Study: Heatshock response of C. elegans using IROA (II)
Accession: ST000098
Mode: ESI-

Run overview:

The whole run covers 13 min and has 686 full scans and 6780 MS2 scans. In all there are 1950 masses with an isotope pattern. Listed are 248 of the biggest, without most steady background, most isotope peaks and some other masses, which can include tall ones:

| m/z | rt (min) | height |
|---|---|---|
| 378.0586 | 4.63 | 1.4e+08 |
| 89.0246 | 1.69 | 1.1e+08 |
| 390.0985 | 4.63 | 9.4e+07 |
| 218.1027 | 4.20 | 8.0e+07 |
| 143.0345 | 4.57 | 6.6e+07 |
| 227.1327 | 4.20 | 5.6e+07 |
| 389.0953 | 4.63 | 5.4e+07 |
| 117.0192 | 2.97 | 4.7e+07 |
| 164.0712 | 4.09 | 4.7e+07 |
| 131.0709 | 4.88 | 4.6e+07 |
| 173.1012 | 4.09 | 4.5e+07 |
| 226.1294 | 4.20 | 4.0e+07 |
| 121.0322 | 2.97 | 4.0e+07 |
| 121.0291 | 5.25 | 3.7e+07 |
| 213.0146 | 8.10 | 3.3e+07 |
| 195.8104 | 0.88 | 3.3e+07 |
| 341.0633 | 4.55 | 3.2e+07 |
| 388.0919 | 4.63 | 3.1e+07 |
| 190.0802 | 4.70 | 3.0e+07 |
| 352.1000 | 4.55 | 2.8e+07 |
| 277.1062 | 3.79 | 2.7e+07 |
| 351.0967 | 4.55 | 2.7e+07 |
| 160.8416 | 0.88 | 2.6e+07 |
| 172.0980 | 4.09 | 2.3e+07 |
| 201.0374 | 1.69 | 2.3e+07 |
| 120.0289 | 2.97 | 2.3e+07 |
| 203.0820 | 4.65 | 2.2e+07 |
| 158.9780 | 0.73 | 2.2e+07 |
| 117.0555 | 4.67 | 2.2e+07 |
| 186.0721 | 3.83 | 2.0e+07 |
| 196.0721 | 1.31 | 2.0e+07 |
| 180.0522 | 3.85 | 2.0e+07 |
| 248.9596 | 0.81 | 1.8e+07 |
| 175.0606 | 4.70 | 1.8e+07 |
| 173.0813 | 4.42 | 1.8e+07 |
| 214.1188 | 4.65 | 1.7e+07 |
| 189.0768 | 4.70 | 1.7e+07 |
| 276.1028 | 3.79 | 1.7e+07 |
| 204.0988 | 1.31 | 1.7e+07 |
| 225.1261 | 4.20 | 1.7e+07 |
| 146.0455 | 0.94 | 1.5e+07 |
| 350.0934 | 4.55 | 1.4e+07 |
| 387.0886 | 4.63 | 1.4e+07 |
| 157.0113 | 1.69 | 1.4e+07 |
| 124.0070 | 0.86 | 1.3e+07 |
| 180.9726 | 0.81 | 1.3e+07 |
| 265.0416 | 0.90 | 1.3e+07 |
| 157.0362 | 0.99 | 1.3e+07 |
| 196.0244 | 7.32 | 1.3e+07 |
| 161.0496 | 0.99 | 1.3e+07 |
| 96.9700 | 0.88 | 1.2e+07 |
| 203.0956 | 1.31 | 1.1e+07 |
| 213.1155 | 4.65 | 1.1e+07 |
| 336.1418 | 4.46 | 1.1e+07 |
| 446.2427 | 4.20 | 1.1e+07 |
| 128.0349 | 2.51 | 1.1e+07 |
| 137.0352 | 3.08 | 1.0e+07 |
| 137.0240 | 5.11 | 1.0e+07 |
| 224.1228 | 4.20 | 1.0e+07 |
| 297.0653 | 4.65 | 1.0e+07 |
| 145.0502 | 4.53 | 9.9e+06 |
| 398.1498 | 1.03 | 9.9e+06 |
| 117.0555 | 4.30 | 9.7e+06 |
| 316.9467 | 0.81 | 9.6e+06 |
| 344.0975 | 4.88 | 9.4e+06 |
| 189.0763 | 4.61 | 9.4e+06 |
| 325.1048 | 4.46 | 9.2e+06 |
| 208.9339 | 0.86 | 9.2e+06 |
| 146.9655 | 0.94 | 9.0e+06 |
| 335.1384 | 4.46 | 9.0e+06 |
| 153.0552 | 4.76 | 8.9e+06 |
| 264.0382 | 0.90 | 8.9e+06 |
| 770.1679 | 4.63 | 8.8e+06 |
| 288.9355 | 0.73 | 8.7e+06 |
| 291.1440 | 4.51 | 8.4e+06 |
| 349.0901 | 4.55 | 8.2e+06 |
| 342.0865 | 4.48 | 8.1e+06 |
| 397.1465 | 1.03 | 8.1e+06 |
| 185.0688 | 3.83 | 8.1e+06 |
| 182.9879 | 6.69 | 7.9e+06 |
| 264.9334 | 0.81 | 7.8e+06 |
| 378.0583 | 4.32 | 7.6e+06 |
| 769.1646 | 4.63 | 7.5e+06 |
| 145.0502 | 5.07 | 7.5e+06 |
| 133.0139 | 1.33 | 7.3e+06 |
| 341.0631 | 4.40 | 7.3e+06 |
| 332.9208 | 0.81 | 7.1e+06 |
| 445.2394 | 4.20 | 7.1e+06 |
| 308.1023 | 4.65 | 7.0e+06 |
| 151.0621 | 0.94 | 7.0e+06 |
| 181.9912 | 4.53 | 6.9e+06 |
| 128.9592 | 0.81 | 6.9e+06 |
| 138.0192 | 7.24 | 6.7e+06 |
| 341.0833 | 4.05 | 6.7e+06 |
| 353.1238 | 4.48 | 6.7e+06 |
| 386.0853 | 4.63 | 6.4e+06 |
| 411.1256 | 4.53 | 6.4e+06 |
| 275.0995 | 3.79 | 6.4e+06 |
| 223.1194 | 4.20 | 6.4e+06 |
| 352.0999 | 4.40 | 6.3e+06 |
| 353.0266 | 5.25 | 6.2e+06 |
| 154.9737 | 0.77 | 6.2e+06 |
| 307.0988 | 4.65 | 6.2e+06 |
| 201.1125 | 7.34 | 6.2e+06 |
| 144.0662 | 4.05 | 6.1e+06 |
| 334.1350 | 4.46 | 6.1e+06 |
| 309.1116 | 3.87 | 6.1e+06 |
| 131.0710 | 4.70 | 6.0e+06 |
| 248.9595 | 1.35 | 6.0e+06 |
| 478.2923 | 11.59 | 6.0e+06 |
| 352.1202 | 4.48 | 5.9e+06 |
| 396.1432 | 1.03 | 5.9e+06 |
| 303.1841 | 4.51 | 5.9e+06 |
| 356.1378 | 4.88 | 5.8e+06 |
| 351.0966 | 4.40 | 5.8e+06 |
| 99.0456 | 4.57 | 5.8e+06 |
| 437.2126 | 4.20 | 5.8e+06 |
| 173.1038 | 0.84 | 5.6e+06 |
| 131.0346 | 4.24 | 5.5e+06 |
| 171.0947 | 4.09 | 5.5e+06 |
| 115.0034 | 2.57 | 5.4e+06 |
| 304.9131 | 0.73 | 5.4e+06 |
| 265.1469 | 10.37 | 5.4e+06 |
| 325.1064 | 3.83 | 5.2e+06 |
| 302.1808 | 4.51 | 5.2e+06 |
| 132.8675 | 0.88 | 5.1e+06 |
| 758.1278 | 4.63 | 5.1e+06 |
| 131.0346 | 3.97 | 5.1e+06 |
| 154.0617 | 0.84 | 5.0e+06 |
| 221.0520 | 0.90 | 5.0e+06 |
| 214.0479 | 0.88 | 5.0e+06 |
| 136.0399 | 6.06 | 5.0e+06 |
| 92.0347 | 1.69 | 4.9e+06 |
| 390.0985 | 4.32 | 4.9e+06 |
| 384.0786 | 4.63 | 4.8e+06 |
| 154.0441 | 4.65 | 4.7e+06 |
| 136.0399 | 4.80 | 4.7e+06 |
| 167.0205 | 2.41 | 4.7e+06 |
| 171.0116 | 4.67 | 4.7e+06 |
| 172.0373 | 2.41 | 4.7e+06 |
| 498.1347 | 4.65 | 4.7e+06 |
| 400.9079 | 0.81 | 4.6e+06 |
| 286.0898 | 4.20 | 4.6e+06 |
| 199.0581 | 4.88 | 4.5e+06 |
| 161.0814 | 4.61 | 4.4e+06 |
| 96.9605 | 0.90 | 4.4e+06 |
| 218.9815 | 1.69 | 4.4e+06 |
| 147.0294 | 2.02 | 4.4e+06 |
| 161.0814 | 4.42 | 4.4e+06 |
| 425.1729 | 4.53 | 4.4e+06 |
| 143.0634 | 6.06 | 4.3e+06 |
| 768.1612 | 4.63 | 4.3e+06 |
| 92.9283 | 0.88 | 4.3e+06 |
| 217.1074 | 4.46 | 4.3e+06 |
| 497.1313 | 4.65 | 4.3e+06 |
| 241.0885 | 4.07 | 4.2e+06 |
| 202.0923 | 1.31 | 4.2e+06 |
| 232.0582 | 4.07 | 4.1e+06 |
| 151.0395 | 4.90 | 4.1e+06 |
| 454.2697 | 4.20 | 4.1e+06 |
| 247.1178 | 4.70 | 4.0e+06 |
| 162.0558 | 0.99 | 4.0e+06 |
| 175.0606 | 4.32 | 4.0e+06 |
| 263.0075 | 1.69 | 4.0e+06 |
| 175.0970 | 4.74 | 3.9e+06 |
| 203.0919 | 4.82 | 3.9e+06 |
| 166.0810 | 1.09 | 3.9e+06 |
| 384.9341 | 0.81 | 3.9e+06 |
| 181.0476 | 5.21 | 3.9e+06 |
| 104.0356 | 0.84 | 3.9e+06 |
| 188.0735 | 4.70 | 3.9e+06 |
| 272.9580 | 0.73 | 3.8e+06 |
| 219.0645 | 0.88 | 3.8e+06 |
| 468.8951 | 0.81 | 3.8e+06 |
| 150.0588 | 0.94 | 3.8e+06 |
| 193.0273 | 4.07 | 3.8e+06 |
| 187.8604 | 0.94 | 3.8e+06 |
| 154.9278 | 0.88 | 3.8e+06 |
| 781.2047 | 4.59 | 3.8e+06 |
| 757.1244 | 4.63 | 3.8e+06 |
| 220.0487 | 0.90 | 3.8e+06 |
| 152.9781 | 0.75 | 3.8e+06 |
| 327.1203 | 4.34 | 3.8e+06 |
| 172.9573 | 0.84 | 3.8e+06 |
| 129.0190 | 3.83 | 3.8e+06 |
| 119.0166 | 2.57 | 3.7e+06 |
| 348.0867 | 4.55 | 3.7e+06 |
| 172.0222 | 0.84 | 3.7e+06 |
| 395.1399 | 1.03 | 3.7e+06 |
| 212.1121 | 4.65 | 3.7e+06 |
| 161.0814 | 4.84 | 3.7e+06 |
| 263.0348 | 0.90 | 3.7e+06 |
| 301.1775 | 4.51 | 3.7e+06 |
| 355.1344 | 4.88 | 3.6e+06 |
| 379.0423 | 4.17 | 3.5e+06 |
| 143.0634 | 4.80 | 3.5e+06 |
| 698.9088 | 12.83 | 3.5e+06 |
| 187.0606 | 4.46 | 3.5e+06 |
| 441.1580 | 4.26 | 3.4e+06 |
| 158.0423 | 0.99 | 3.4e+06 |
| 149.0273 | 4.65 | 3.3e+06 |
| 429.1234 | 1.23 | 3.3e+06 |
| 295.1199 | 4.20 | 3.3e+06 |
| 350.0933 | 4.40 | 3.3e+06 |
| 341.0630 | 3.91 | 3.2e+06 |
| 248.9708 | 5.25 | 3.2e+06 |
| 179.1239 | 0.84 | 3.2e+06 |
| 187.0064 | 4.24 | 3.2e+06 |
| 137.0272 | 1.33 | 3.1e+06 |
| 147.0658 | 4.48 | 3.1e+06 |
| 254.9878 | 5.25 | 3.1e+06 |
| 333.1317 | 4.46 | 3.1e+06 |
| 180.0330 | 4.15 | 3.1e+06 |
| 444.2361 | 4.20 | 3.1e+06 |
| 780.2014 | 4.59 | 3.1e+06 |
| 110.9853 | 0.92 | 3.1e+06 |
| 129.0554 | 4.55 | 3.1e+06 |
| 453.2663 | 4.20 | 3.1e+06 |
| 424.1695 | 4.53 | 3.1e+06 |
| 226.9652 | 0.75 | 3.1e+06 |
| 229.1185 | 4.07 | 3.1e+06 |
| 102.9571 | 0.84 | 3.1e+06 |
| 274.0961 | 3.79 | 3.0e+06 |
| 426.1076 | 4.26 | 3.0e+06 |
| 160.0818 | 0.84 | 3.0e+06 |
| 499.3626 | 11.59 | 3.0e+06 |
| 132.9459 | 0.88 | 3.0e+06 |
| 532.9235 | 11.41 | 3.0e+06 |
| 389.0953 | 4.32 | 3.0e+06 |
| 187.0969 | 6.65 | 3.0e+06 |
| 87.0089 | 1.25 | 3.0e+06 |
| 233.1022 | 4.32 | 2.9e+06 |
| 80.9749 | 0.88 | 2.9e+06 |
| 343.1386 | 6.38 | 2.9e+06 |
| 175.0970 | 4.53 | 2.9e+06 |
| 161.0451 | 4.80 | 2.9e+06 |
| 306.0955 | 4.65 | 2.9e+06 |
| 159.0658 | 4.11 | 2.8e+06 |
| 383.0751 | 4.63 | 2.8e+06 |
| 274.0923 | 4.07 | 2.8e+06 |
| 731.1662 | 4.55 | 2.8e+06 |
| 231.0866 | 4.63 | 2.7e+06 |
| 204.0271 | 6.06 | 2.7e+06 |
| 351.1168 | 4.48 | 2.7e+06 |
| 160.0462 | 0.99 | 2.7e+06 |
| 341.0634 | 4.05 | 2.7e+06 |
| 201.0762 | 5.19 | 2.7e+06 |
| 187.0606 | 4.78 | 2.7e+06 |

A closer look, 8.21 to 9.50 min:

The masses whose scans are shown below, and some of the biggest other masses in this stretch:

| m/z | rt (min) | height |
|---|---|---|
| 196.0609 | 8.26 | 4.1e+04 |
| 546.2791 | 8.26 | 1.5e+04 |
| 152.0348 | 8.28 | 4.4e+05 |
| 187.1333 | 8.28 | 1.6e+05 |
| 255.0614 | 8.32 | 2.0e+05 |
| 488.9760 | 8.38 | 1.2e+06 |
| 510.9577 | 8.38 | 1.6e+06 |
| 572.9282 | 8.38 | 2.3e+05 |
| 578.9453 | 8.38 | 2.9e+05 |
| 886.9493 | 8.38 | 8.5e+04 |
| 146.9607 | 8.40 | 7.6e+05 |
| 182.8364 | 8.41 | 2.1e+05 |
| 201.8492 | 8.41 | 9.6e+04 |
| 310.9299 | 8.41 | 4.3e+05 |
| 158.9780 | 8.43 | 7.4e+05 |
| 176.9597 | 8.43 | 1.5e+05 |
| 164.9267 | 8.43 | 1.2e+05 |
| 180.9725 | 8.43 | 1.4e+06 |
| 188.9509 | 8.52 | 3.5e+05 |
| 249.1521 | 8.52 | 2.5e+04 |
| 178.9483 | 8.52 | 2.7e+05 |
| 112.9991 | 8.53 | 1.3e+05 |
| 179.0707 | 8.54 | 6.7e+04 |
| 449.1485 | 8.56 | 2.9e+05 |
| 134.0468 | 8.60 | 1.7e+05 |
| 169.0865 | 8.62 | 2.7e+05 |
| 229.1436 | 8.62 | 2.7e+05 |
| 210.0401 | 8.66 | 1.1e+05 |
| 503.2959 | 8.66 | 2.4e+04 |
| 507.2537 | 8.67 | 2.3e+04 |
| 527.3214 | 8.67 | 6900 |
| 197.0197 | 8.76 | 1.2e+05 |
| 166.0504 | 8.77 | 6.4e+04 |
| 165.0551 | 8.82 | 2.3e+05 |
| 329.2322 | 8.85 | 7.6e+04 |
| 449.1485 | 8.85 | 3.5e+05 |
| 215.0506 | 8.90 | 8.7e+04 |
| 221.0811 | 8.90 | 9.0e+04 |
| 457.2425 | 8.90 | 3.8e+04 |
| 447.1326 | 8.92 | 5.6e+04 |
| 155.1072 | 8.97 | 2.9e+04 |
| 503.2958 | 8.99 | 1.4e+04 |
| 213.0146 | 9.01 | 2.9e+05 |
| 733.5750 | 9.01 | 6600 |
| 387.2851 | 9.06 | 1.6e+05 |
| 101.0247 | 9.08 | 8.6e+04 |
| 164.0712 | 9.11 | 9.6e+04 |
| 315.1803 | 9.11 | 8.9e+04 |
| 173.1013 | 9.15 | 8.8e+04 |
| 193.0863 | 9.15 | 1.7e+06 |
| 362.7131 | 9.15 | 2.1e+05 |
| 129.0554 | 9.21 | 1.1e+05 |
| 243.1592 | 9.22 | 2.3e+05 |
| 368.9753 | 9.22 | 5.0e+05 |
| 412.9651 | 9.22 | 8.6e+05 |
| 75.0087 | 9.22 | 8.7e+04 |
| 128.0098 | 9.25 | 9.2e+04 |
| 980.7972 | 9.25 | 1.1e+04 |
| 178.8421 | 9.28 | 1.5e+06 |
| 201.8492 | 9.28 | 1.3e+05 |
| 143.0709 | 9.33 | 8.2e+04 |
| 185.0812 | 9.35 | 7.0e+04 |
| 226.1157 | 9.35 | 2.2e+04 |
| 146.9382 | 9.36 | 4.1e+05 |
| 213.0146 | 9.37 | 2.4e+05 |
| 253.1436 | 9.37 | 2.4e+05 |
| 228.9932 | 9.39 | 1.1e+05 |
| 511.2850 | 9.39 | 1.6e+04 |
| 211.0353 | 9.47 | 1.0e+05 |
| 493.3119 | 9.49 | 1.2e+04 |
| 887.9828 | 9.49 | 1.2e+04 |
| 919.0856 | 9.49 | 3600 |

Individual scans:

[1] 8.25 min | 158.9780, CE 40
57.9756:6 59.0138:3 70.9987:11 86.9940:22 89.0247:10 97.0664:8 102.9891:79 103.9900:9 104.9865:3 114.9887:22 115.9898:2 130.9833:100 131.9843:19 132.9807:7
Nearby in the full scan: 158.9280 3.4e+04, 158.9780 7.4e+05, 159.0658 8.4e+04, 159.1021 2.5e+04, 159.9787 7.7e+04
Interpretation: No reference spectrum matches. No confident formula. Losses from the precursor: CO to 130.9833, CO2 to 114.9887.

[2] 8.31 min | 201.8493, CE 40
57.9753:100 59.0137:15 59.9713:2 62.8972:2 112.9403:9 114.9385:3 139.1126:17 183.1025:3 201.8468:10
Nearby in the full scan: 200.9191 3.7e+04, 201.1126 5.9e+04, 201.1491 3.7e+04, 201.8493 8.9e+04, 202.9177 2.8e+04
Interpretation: Likely inorganic or metal-containing ion. Estimated probability 0.80. The spectrum may be mixed.

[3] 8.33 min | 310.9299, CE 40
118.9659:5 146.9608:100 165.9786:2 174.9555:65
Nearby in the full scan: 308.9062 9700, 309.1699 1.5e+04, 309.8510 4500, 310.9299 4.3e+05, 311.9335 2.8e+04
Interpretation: Likely inorganic or metal-containing ion. Estimated probability 0.80.

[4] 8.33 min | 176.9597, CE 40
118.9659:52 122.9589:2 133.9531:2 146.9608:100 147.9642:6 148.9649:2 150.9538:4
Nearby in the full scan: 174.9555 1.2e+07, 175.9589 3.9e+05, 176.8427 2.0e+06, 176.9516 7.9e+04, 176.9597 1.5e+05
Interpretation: Likely inorganic or metal-containing ion. Estimated probability 0.80. The spectrum may be mixed.

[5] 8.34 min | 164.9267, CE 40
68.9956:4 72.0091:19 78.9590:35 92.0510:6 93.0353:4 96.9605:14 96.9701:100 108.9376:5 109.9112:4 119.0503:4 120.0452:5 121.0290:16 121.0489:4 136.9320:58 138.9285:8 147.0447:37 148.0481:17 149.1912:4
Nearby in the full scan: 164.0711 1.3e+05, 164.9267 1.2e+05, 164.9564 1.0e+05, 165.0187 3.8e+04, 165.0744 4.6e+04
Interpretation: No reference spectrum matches. No confident formula. Losses from the precursor: CO to 136.9320. The spectrum may be mixed.

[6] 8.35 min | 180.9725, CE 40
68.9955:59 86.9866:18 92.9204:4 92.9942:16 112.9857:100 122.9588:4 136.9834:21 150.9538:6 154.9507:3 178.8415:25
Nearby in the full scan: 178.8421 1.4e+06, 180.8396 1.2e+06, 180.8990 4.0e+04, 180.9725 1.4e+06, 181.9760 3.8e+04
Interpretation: [M-H+HCOONa]- of C2HF3O2, probably Trifluoroacetic acid, O=C(O)C(F)(F)F. Estimated probability 0.76. Class: Carboxylic acids and derivatives. Another ion of the same compound would help confirm this.

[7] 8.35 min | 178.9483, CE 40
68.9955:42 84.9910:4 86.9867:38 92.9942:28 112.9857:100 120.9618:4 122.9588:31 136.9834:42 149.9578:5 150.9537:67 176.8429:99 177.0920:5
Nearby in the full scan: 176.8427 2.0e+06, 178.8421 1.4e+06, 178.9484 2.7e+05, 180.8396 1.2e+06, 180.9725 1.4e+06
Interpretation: Likely inorganic or metal-containing ion. Estimated probability 0.80. The spectrum may be mixed.

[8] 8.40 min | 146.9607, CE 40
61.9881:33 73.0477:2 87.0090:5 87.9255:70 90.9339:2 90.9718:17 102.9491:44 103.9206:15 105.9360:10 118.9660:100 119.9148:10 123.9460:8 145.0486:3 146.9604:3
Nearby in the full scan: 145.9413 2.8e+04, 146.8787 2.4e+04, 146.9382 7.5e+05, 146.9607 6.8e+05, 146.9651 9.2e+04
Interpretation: Likely inorganic or metal-containing ion. Estimated probability 0.80. The spectrum may be mixed.

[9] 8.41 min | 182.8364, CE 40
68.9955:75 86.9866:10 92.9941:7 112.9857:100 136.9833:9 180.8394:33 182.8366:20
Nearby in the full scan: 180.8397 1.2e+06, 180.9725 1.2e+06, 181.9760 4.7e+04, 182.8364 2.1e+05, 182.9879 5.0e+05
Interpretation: Likely inorganic or metal-containing ion. Estimated probability 0.80. The spectrum may be mixed.

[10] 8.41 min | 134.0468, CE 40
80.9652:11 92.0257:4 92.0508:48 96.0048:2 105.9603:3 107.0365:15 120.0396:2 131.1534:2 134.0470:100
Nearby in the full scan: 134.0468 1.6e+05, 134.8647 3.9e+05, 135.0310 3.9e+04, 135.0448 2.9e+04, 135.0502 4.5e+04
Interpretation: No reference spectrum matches. No confident formula. Losses from the precursor: HCN to 107.0365.

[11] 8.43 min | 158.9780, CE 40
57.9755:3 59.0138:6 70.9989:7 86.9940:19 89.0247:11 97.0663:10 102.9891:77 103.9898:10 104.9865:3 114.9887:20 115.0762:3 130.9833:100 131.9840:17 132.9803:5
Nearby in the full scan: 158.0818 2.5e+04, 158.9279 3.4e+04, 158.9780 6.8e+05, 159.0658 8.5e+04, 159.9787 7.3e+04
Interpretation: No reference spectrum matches. No confident formula. Losses from the precursor: CO to 130.9833, CO2 to 114.9887.

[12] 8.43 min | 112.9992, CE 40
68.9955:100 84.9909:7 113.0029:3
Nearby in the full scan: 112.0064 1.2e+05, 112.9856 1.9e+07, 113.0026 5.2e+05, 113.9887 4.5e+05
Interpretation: Likely formula C3H2N2O3 ([M-H]-, ion C3HN2O3-). Much of the strong signal is not assigned to this ion. The spectrum may be mixed.

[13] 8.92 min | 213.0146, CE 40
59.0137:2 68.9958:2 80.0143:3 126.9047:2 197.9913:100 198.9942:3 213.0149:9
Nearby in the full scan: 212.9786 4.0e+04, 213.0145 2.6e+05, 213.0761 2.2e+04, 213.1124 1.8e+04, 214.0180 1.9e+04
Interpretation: Likely formula C7H6N2O6 ([M-H]-, ion C7H5N2O6-). Estimated probability 0.93.
Possible structures for C7H6N2O6 [M-H]- (probability): 2-Methoxy-4,6-dinitrophenol, COc1cc([N+](=O)[O-])cc([N+](=O)[O-])c1O 10%; 3,5-dinitroguaiacol, COc1c(O)cc([N+](=O)[O-])cc1[N+](=O)[O-] 6%; 2-methoxy-3,4-dinitrophenol, COc1c(O)ccc([N+](=O)[O-])c1[N+](=O)[O-] 4%; none of these 80%

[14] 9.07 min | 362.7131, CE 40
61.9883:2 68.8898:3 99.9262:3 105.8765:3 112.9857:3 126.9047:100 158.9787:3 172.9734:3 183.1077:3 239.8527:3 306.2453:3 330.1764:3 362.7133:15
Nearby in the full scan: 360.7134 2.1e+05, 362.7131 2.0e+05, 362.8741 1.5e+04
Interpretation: Likely inorganic or metal-containing ion. Estimated probability 0.80.

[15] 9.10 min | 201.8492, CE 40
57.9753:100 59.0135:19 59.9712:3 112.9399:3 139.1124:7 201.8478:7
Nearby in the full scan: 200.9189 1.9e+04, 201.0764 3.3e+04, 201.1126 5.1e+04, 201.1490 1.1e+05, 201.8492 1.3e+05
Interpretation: Likely inorganic or metal-containing ion. Estimated probability 0.80. The spectrum may be mixed.

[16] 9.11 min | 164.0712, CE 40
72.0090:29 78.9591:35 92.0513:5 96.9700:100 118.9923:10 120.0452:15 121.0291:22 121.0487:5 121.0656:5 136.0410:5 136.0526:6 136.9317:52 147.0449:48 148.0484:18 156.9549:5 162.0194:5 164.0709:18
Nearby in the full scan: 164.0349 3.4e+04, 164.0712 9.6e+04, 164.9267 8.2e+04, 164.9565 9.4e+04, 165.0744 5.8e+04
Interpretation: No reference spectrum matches. No confident formula. Losses from the precursor: NH3 to 147.0449.

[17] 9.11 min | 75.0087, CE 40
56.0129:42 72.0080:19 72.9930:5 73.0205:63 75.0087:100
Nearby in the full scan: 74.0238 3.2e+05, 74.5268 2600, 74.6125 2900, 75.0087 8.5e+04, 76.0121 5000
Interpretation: Best ion formula, uncertain: C2H3O3-.

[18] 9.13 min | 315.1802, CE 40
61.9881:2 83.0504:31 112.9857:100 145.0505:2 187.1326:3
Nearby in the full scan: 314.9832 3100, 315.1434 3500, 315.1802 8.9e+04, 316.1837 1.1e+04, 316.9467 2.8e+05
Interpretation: Likely formula C16H28O6 ([M-H]-, ion C16H27O6-). Much of the strong signal is not assigned to this ion.

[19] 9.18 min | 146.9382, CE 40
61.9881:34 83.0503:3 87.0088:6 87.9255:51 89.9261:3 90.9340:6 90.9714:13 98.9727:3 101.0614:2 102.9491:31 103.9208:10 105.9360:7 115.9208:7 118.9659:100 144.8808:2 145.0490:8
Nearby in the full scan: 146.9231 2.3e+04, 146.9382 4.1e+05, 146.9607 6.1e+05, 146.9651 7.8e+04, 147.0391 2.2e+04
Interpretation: Likely inorganic or metal-containing ion. Estimated probability 0.80. The spectrum may be mixed.

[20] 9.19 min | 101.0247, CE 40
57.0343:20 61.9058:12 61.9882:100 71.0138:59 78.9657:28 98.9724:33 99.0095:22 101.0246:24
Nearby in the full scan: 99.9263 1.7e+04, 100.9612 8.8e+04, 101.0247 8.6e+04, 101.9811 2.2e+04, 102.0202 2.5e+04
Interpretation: Best ion formula, uncertain: C4H5O3-. The spectrum may be mixed.

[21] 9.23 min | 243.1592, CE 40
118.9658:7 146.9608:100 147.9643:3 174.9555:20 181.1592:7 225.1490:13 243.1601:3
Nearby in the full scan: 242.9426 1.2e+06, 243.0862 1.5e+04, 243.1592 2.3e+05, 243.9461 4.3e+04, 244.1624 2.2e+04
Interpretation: [M-H]- of C13H24O4; probably Brassylic acid, O=C(O)CCCCCCCCCCCC(=O)O or a near isomer. Much of the strong signal is not assigned to this ion. The spectrum may be mixed.

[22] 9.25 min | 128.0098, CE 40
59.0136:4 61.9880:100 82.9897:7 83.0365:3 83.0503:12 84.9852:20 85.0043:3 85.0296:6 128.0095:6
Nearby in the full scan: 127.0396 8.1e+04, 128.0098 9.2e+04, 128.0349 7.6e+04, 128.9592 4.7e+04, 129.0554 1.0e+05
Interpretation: Composition C3H2N3O3-; not identified further. Estimated probability 0.98.

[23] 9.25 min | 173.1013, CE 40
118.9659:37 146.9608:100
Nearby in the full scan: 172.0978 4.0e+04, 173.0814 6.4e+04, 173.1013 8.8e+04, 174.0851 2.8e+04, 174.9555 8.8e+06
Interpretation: Likely inorganic or metal-containing ion. Estimated probability 0.80. The spectrum may be mixed.

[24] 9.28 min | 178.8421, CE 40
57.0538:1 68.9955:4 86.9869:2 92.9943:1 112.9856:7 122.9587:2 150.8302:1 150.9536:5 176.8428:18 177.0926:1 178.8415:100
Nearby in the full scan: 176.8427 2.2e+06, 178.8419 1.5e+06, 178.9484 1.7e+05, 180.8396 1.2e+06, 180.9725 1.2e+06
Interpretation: Likely inorganic or metal-containing ion. Estimated probability 0.80.

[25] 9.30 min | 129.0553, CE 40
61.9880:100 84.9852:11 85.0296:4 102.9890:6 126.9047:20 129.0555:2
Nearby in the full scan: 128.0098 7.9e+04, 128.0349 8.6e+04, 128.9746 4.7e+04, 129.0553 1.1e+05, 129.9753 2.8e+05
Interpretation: Composition C6H9O3-; not identified further. Much of the strong signal is not assigned to this ion. The spectrum may be mixed.

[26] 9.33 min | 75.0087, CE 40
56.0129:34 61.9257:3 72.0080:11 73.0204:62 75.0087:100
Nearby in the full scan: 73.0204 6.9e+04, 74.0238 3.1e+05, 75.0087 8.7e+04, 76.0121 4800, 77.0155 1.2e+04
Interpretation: Best ion formula, uncertain: C2H3O3-.

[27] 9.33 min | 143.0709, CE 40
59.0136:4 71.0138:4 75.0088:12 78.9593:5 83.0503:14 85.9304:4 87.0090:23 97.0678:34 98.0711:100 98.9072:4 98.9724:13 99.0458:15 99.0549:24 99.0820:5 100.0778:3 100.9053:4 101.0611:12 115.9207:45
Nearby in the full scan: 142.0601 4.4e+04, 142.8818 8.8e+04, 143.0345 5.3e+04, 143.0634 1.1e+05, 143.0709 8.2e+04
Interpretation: Composition C7H11O3-; not identified further. Much of the strong signal is not assigned to this ion. The spectrum may be mixed.

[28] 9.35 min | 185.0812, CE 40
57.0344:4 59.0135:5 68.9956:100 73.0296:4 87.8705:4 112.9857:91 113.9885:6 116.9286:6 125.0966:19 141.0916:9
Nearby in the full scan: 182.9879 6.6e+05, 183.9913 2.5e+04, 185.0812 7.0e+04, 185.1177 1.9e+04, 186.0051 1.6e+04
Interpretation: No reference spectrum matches. No confident formula.

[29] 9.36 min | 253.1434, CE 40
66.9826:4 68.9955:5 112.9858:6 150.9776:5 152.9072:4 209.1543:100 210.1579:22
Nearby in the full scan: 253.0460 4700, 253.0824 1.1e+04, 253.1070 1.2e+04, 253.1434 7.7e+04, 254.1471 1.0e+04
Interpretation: Likely formula C14H22O4 ([M-H]-, ion C14H21O4-). Estimated probability 0.82.
Possible structures for C14H22O4 [M-H]- (probability): C=C1C(=O)OC(CCCCCCCC)C1C(=O)O 13%; none of these 87%

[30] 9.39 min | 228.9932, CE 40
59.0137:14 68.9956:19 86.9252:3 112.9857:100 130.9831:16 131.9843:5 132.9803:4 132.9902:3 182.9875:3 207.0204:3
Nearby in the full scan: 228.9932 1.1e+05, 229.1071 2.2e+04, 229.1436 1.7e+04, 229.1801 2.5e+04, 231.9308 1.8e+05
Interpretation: Composition C4H3F6O4-; not identified further. Estimated probability 0.95. Class: Organooxygen compounds.

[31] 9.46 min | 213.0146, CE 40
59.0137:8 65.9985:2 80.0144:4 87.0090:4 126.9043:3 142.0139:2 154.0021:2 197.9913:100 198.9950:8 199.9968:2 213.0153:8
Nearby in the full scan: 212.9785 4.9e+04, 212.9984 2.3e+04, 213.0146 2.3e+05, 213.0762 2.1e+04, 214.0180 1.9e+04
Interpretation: Likely formula C7H6N2O6 ([M-H]-, ion C7H5N2O6-). Estimated probability 0.93.
Possible structures for C7H6N2O6 [M-H]- (probability): 2-Methoxy-4,6-dinitrophenol, COc1cc([N+](=O)[O-])cc([N+](=O)[O-])c1O 10%; 3,5-dinitroguaiacol, COc1c(O)cc([N+](=O)[O-])cc1[N+](=O)[O-] 6%; 2-methoxy-3,4-dinitrophenol, COc1c(O)ccc([N+](=O)[O-])c1[N+](=O)[O-] 4%; none of these 80%

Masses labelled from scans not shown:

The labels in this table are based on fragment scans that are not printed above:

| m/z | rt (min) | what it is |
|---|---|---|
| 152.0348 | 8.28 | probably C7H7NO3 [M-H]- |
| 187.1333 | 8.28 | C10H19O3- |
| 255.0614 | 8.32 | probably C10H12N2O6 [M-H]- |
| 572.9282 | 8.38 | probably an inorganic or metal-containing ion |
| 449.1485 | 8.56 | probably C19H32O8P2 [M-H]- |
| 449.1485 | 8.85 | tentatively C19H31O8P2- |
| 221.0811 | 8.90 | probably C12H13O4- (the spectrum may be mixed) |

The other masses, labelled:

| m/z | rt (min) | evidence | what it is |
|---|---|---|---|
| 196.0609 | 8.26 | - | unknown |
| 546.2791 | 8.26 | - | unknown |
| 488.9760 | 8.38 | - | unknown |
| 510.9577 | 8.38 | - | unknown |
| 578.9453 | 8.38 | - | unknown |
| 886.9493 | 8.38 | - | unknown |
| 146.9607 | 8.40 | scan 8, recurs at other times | probably an inorganic or metal-containing ion (perhaps background, or a peak's tail) |
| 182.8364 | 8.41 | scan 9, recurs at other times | probably an inorganic or metal-containing ion (perhaps background, or a peak's tail) |
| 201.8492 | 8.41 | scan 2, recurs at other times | probably an inorganic or metal-containing ion (perhaps background, or a peak's tail) |
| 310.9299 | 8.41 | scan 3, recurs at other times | probably an inorganic or metal-containing ion (perhaps background, or a peak's tail) |
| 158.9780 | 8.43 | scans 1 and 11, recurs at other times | unknown (perhaps background, or a peak's tail) |
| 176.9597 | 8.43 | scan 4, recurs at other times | probably an inorganic or metal-containing ion (perhaps background, or a peak's tail) |
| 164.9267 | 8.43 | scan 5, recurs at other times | unknown (perhaps background, or a peak's tail) |
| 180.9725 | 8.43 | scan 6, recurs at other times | likely Trifluoroacetic acid, C2HF3O2 [M-H+HCOONa]-, usually a lab contaminant (perhaps background, or a peak's tail) |
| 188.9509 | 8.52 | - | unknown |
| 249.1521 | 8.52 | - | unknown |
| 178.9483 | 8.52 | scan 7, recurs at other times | probably an inorganic or metal-containing ion (perhaps background, or a peak's tail) |
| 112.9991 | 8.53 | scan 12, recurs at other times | probably C3H2N2O3 [M-H]- (the spectrum may be mixed) (perhaps background, or a peak's tail) |
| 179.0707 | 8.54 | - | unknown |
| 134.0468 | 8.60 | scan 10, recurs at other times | unknown (perhaps background, or a peak's tail) |
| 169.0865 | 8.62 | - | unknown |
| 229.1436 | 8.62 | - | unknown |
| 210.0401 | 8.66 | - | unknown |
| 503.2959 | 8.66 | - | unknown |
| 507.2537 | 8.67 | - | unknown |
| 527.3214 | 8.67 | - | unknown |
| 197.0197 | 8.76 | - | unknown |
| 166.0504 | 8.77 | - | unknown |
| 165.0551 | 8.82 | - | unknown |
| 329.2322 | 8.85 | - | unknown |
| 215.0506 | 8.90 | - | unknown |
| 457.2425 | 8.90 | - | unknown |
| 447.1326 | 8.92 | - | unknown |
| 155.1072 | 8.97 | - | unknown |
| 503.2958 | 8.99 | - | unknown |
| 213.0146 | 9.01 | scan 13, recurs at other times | probably C7H6N2O6 [M-H]- (perhaps background, or a peak's tail) |
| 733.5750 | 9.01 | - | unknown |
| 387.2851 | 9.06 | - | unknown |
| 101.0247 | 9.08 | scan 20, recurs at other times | tentatively C4H5O3- (the spectrum may be mixed) (perhaps background, or a peak's tail) |
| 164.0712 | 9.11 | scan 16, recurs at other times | unknown (perhaps background, or a peak's tail) |
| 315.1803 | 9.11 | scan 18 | probably C16H28O6 [M-H]- (the spectrum may be mixed) |
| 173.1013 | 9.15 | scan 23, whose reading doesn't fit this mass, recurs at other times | unknown (perhaps background, or a peak's tail) |
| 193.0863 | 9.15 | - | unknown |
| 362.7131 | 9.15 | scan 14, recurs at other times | probably an inorganic or metal-containing ion (perhaps background, or a peak's tail) |
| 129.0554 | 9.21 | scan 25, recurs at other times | probably C6H9O3- (the spectrum may be mixed) (perhaps background, or a peak's tail) |
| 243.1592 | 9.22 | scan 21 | likely Brassylic acid or an isomer, C13H24O4 [M-H]- (the spectrum may be mixed), usually a lab contaminant |
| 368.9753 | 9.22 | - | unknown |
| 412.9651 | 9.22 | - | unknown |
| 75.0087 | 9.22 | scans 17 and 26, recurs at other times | tentatively C2H3O3- (perhaps background, or a peak's tail) |
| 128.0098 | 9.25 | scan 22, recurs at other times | C3H2N3O3- (perhaps background, or a peak's tail) |
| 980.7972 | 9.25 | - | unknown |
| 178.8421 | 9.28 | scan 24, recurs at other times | probably an inorganic or metal-containing ion (perhaps background, or a peak's tail) |
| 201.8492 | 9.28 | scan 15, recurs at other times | probably an inorganic or metal-containing ion (perhaps background, or a peak's tail) |
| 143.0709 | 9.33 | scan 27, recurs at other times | probably C7H11O3- (the spectrum may be mixed) (perhaps background, or a peak's tail) |
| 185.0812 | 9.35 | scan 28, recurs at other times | unknown (perhaps background, or a peak's tail) |
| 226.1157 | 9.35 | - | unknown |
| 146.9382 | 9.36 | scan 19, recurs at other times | probably an inorganic or metal-containing ion (perhaps background, or a peak's tail) |
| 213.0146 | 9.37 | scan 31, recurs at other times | probably C7H6N2O6 [M-H]- (perhaps background, or a peak's tail) |
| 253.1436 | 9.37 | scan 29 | probably C14H22O4 [M-H]- |
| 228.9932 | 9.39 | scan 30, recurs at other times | C4H3F6O4- (perhaps background, or a peak's tail) |
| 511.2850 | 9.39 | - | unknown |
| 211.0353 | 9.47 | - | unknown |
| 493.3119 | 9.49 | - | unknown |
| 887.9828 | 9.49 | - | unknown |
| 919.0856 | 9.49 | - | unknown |